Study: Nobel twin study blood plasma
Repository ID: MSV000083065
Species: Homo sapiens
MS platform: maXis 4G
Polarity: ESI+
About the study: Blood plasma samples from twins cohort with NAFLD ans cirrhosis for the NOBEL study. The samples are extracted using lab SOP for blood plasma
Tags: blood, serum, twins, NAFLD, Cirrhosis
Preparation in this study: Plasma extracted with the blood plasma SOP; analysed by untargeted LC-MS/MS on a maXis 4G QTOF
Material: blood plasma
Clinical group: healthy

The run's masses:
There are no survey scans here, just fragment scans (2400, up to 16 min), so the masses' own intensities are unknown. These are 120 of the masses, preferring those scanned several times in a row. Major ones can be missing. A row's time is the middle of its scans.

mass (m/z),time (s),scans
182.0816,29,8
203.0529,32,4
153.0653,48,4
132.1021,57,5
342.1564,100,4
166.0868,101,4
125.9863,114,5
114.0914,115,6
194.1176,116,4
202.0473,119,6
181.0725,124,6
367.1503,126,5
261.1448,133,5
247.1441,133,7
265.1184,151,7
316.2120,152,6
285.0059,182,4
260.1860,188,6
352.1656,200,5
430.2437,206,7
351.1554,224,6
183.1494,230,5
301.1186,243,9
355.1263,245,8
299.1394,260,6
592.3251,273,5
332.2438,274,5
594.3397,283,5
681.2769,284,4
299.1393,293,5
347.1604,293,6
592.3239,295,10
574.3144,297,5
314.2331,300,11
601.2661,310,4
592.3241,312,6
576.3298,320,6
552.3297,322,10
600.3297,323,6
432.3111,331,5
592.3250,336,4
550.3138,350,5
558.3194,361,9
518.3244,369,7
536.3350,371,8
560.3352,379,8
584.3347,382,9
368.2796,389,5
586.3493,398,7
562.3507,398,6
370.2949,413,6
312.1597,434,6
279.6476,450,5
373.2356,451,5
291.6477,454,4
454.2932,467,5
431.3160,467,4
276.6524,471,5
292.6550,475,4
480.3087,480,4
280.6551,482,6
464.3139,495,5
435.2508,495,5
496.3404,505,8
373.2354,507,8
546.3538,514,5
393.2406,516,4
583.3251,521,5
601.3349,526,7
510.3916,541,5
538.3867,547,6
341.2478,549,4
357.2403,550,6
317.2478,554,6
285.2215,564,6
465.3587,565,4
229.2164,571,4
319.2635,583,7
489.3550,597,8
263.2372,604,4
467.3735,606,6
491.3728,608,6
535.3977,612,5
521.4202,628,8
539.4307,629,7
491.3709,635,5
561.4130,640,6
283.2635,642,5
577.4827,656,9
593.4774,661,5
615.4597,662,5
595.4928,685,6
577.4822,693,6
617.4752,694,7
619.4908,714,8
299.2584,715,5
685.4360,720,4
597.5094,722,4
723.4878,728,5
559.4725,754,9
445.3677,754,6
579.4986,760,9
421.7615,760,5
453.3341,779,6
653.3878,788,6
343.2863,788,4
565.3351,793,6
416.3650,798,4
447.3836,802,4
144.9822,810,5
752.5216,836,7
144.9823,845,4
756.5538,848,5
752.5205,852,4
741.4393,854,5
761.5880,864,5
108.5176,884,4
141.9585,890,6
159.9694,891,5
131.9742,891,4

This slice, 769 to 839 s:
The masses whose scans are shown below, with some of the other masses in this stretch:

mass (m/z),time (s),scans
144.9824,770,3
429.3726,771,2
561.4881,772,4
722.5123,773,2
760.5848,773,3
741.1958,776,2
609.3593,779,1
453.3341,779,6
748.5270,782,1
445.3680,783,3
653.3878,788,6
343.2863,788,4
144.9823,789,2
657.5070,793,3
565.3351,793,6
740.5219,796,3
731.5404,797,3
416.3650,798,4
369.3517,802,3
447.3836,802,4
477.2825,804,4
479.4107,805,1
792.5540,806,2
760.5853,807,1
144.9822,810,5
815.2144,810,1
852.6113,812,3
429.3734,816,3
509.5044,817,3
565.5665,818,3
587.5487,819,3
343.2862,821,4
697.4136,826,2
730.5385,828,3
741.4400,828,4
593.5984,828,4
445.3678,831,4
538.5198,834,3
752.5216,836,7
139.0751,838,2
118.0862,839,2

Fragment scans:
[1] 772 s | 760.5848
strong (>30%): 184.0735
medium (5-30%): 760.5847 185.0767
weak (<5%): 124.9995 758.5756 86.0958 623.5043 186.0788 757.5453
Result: PC 34:1, C42H82NO8P, [M+H]+; phosphatidylcholine by its class-specific fragments.
Peak formulas, by exact mass:
  124.9995 C2H6O4P+
  760.5847 C42H83NO8P+ precursor

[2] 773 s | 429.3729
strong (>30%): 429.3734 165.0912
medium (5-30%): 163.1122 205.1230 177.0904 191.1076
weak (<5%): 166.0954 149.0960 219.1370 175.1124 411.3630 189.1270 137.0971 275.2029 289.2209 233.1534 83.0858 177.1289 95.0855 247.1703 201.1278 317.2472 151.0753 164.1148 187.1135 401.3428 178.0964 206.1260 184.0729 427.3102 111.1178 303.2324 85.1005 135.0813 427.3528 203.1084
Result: Composition C29H49O2+; not identified further. Class: Prenol lipids.
Peak formulas, by exact mass:
  137.0971 C9H13O+
  149.0960 C10H13O+
  163.1122 C11H15O+
  165.0912 C10H13O2+
  175.1124 C12H15O+
  177.0904 C11H13O2+
  189.1270 C13H17O+
  191.1076 C12H15O2+
  205.1230 C13H17O2+
  411.3630 C29H47O+ loss of H2O
  429.3734 C29H49O2+ precursor

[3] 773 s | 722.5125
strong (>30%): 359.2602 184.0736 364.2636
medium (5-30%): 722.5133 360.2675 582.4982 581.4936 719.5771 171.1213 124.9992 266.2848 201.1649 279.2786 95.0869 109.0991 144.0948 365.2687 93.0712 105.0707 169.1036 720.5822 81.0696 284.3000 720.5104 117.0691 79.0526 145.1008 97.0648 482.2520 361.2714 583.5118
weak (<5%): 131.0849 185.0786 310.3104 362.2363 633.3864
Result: Composition C41H73NO7P+; not identified further.
Peak formulas, by exact mass:
  81.0696 C6H9+
  97.0648 C6H9O+
  105.0707 C8H9+
  117.0691 C9H9+
  124.9992 C2H6O4P+
  131.0849 C10H11+
  145.1008 C11H13+
  201.1649 C15H21+
  266.2848 C18H36N+
  310.3104 C20H40NO+
  359.2602 C26H33N+•
  360.2675 C19H39NO3P+
  364.2636 C25H34NO+
  581.4936 C39H65O3+
  722.5133 C41H73NO7P+ precursor

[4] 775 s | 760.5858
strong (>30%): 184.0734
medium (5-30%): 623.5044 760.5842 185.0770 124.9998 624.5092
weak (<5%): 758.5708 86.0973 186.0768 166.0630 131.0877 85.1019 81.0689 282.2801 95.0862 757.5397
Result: phosphatidylcholine; PC 34:1; C42H82NO8P; [M+H]+.
Peak formulas, by exact mass:
  124.9998 C2H6O4P+
  623.5044 C41H67O4+
  760.5842 C42H83NO8P+ precursor

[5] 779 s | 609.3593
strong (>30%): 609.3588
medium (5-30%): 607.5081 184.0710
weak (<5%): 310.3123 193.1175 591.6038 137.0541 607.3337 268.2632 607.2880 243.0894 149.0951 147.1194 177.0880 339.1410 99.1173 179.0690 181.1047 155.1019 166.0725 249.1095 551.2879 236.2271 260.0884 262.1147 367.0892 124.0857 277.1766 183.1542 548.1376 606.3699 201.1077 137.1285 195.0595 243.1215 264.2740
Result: By mass alone: 166.0725 C6H8N5O+, 99.1173 C7H15+.

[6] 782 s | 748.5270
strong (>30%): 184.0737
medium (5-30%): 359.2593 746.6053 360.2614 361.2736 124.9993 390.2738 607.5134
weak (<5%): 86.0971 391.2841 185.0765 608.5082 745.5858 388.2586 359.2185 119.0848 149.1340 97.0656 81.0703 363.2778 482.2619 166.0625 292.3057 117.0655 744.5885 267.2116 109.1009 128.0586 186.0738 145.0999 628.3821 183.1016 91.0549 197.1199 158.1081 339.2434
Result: Tentative composition C43H75NO7P+.
Peak formulas, by exact mass:
  86.0971 C5H12N+
  124.9993 C2H6O4P+
  359.2593 C23H35O3+
  361.2736 C23H37O3+
  391.2841 C24H39O4+

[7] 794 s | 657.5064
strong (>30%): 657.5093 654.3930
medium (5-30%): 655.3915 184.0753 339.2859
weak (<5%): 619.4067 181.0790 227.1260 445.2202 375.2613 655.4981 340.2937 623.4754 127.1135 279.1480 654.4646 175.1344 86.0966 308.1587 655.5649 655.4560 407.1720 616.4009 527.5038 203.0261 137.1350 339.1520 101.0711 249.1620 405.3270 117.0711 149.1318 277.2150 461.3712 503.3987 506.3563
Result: Tentative composition C39H70NaO6+. The call may need more than this one scan.

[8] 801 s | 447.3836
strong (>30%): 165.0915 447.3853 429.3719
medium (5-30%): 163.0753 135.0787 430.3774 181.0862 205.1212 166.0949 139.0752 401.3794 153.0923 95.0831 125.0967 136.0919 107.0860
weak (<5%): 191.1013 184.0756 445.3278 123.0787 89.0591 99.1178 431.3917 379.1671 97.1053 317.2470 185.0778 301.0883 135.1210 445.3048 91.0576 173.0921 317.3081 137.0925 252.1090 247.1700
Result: Ion C29H51O3+, likely [M+H]+ of C29H50O3; structure open.
Peak formulas, by exact mass:
  99.1178 C7H15+
  107.0860 C8H11+
  125.0967 C8H13O+
  139.0752 C8H11O2+
  163.0753 C10H11O2+
  165.0915 C10H13O2+
  181.0862 C10H13O3+
  429.3719 C29H49O2+ loss of H2O
  447.3853 C29H51O3+ precursor
Chance of each structure for C29H50O3 [M+H]+:
  0.49 Tocopherylquinone, CC1=C(C)C(=O)C(CCC(C)(O)CCCC(C)CCCC(C)CCCC(C)C)=C(C)C1=O
  0.08 CC1=C(C)C2(O)OC(C)(CCCC(C)CCCC(C)CCCC(C)C)CCC2=C(C)C1=O
  0.07 Cc1c(O)c(C)c2c(c1CO)OC(C)(CCCC(C)CCCC(C)CCCC(C)C)CC2
  0.04 CC1=C(C)C(=O)C2(CCC(C)CCCC(C)CCCC(C)CCCC(C)C)OC2(C)C1=O
  0.03 CC1=C(C)C2=C(CCC(C)(CCCC(C)CCCC(C)CCCC(C)C)O2)C(C)(O)C1=O
  0.29 something else

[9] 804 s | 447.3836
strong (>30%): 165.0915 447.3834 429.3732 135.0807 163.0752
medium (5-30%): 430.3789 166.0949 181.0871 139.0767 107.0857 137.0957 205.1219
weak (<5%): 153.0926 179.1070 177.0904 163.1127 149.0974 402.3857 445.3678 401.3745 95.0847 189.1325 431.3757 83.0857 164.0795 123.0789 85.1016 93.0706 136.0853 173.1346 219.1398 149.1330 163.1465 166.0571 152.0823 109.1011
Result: Composition C29H51O3+; not identified further.
Peak formulas, by exact mass:
  107.0857 C8H11+
  135.0807 C9H11O+
  137.0957 C9H13O+
  163.0752 C10H11O2+
  165.0915 C10H13O2+
  205.1219 C13H17O2+
  429.3732 C29H49O2+ loss of H2O
  447.3834 C29H51O3+ precursor

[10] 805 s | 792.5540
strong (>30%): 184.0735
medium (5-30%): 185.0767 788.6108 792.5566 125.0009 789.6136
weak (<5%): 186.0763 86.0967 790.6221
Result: Composition C45H79NO8P+; not identified further.

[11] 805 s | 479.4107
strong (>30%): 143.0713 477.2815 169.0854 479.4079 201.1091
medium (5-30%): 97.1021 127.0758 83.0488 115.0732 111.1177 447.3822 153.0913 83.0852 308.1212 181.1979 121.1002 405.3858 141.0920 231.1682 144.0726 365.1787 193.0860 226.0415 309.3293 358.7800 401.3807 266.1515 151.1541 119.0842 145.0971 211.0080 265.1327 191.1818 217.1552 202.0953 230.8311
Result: By mass alone: 153.0913 C9H13O2+, 145.0971 C6H13N2O2+, 127.0758 C7H11O2+, 83.0852 C6H11+, 83.0488 C5H7O+.

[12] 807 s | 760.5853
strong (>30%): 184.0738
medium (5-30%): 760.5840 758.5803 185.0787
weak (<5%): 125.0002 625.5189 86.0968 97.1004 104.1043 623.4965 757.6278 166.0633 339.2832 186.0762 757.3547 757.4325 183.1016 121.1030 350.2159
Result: PC 34:1, C42H82NO8P, [M+H]+; phosphatidylcholine by its class-specific fragments.
Peak formulas, by exact mass:
  86.0968 C5H12N+
  125.0002 C2H6O4P+
  760.5840 C42H83NO8P+ precursor

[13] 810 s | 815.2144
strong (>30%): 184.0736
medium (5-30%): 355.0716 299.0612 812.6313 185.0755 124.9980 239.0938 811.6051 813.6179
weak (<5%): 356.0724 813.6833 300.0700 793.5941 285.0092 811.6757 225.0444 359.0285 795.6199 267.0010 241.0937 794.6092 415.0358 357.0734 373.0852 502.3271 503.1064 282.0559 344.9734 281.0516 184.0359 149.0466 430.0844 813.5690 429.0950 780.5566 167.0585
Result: Reads as siloxane background ion. A better scan would help confirm this.

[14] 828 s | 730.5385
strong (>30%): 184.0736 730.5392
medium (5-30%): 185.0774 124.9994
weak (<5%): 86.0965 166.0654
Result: Fragments are those of a phosphatidylcholine. Mass fits PC 32:2, C40H76NO8P, as [M+H]+.
Peak formulas, by exact mass:
  124.9994 C2H6O4P+
  730.5392 C40H77NO8P+ precursor

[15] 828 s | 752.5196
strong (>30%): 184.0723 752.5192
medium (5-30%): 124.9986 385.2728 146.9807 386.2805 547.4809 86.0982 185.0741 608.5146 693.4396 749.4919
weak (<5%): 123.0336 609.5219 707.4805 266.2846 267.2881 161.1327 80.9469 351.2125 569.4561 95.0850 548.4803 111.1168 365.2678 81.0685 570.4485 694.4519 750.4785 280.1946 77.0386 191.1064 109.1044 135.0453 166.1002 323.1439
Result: Tentative composition C40H76NNaO8P+. Class: Glycerophospholipids.
Peak formulas, by exact mass:
  161.1327 C12H17+
  266.2846 C18H36N+
  386.2805 C19H42NNaO3P+
  608.5146 C35H72NNaO3P+
  752.5192 C40H76NNaO8P+ precursor

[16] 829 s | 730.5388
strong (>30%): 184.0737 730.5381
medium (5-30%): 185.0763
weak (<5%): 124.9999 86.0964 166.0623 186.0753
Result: Level 3: PC 32:2 | C40H76NO8P | [M+H]+.
Peak formulas, by exact mass:
  124.9999 C2H6O4P+
  730.5381 C40H77NO8P+ precursor

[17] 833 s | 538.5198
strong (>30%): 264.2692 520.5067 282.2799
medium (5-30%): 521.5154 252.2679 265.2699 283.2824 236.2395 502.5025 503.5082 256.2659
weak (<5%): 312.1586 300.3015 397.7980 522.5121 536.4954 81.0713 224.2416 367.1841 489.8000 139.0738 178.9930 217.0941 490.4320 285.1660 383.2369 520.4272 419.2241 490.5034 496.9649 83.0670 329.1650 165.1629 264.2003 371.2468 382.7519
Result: Lipid: Cer 18:1;O2/16:0 (C34H67NO3, [M+H]+).
Peak formulas, by exact mass:
  252.2679 C17H34N+
  264.2692 C18H34N+
  282.2799 C18H36NO+

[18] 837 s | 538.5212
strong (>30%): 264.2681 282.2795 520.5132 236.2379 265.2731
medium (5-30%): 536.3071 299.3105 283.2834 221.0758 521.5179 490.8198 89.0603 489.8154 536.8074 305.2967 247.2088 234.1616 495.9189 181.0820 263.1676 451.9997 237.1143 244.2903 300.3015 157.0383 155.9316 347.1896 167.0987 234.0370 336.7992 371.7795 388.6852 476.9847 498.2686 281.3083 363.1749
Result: ceramide; Cer 34:1;O2; C34H67NO3; [M+H]+. Sum composition; the individual chains are not resolved.
Peak formulas, by exact mass:
  236.2379 C16H30N+
  264.2681 C18H34N+
  282.2795 C18H36NO+

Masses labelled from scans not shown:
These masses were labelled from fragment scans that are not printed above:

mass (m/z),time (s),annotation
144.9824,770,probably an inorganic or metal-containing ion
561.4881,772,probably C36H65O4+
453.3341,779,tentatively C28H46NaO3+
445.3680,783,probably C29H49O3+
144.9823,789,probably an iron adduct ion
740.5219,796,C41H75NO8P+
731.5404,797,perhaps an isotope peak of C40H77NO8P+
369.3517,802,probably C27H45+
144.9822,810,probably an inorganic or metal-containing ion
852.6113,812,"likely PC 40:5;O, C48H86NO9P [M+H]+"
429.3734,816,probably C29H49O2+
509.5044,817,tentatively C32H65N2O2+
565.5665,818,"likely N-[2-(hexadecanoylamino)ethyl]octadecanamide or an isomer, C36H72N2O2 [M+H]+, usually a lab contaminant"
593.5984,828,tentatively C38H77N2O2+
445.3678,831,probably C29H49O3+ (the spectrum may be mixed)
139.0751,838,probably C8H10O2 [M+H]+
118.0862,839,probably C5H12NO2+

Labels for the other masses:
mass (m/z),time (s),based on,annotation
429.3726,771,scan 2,C29H49O2+
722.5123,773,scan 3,C41H73NO7P+
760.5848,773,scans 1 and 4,"PC 34:1, C42H82NO8P [M+H]+"
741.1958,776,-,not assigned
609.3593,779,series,"likely an ethoxylated polymer, in a series 44.026 Da apart in neutral mass"
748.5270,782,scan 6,tentatively C43H75NO7P+
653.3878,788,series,"likely an ethoxylated polymer, in a series 44.026 Da apart in neutral mass"
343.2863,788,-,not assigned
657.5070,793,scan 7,tentatively C39H70NaO6+
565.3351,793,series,"likely an ethoxylated polymer, in a series 44.026 Da apart in neutral mass"
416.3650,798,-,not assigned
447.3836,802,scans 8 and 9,probably C29H50O3 [M+H]+
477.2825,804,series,"likely an ethoxylated polymer, in a series 44.026 Da apart in neutral mass"
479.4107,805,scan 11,not assigned
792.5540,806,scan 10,C45H79NO8P+
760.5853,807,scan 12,"PC 34:1, C42H82NO8P [M+H]+"
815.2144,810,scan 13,probably a siloxane background ion
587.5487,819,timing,"probably [M+Na]+ of the molecule that gives 565.5665 (likely N-[2-(hexadecanoylamino)ethyl]octadecanamide or an isomer), usually a lab contaminant"
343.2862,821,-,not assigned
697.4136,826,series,"likely an ethoxylated polymer, in a series 44.026 Da apart in neutral mass"
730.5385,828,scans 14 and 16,"PC 32:2, C40H76NO8P [M+H]+"
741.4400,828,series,"likely an ethoxylated polymer, in a series 44.026 Da apart in neutral mass"
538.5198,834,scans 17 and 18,"Cer 18:1;O2/16:0, C34H67NO3 [M+H]+"
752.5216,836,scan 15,tentatively C40H76NNaO8P+

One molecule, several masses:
- At 818 s, 2 masses probably come from one molecule, likely N-[2-(hexadecanoylamino)ethyl]octadecanamide or an isomer (C36H72N2O2), usually a lab contaminant: 565.5665 [M+H]+ and 587.5487 [M+Na]+.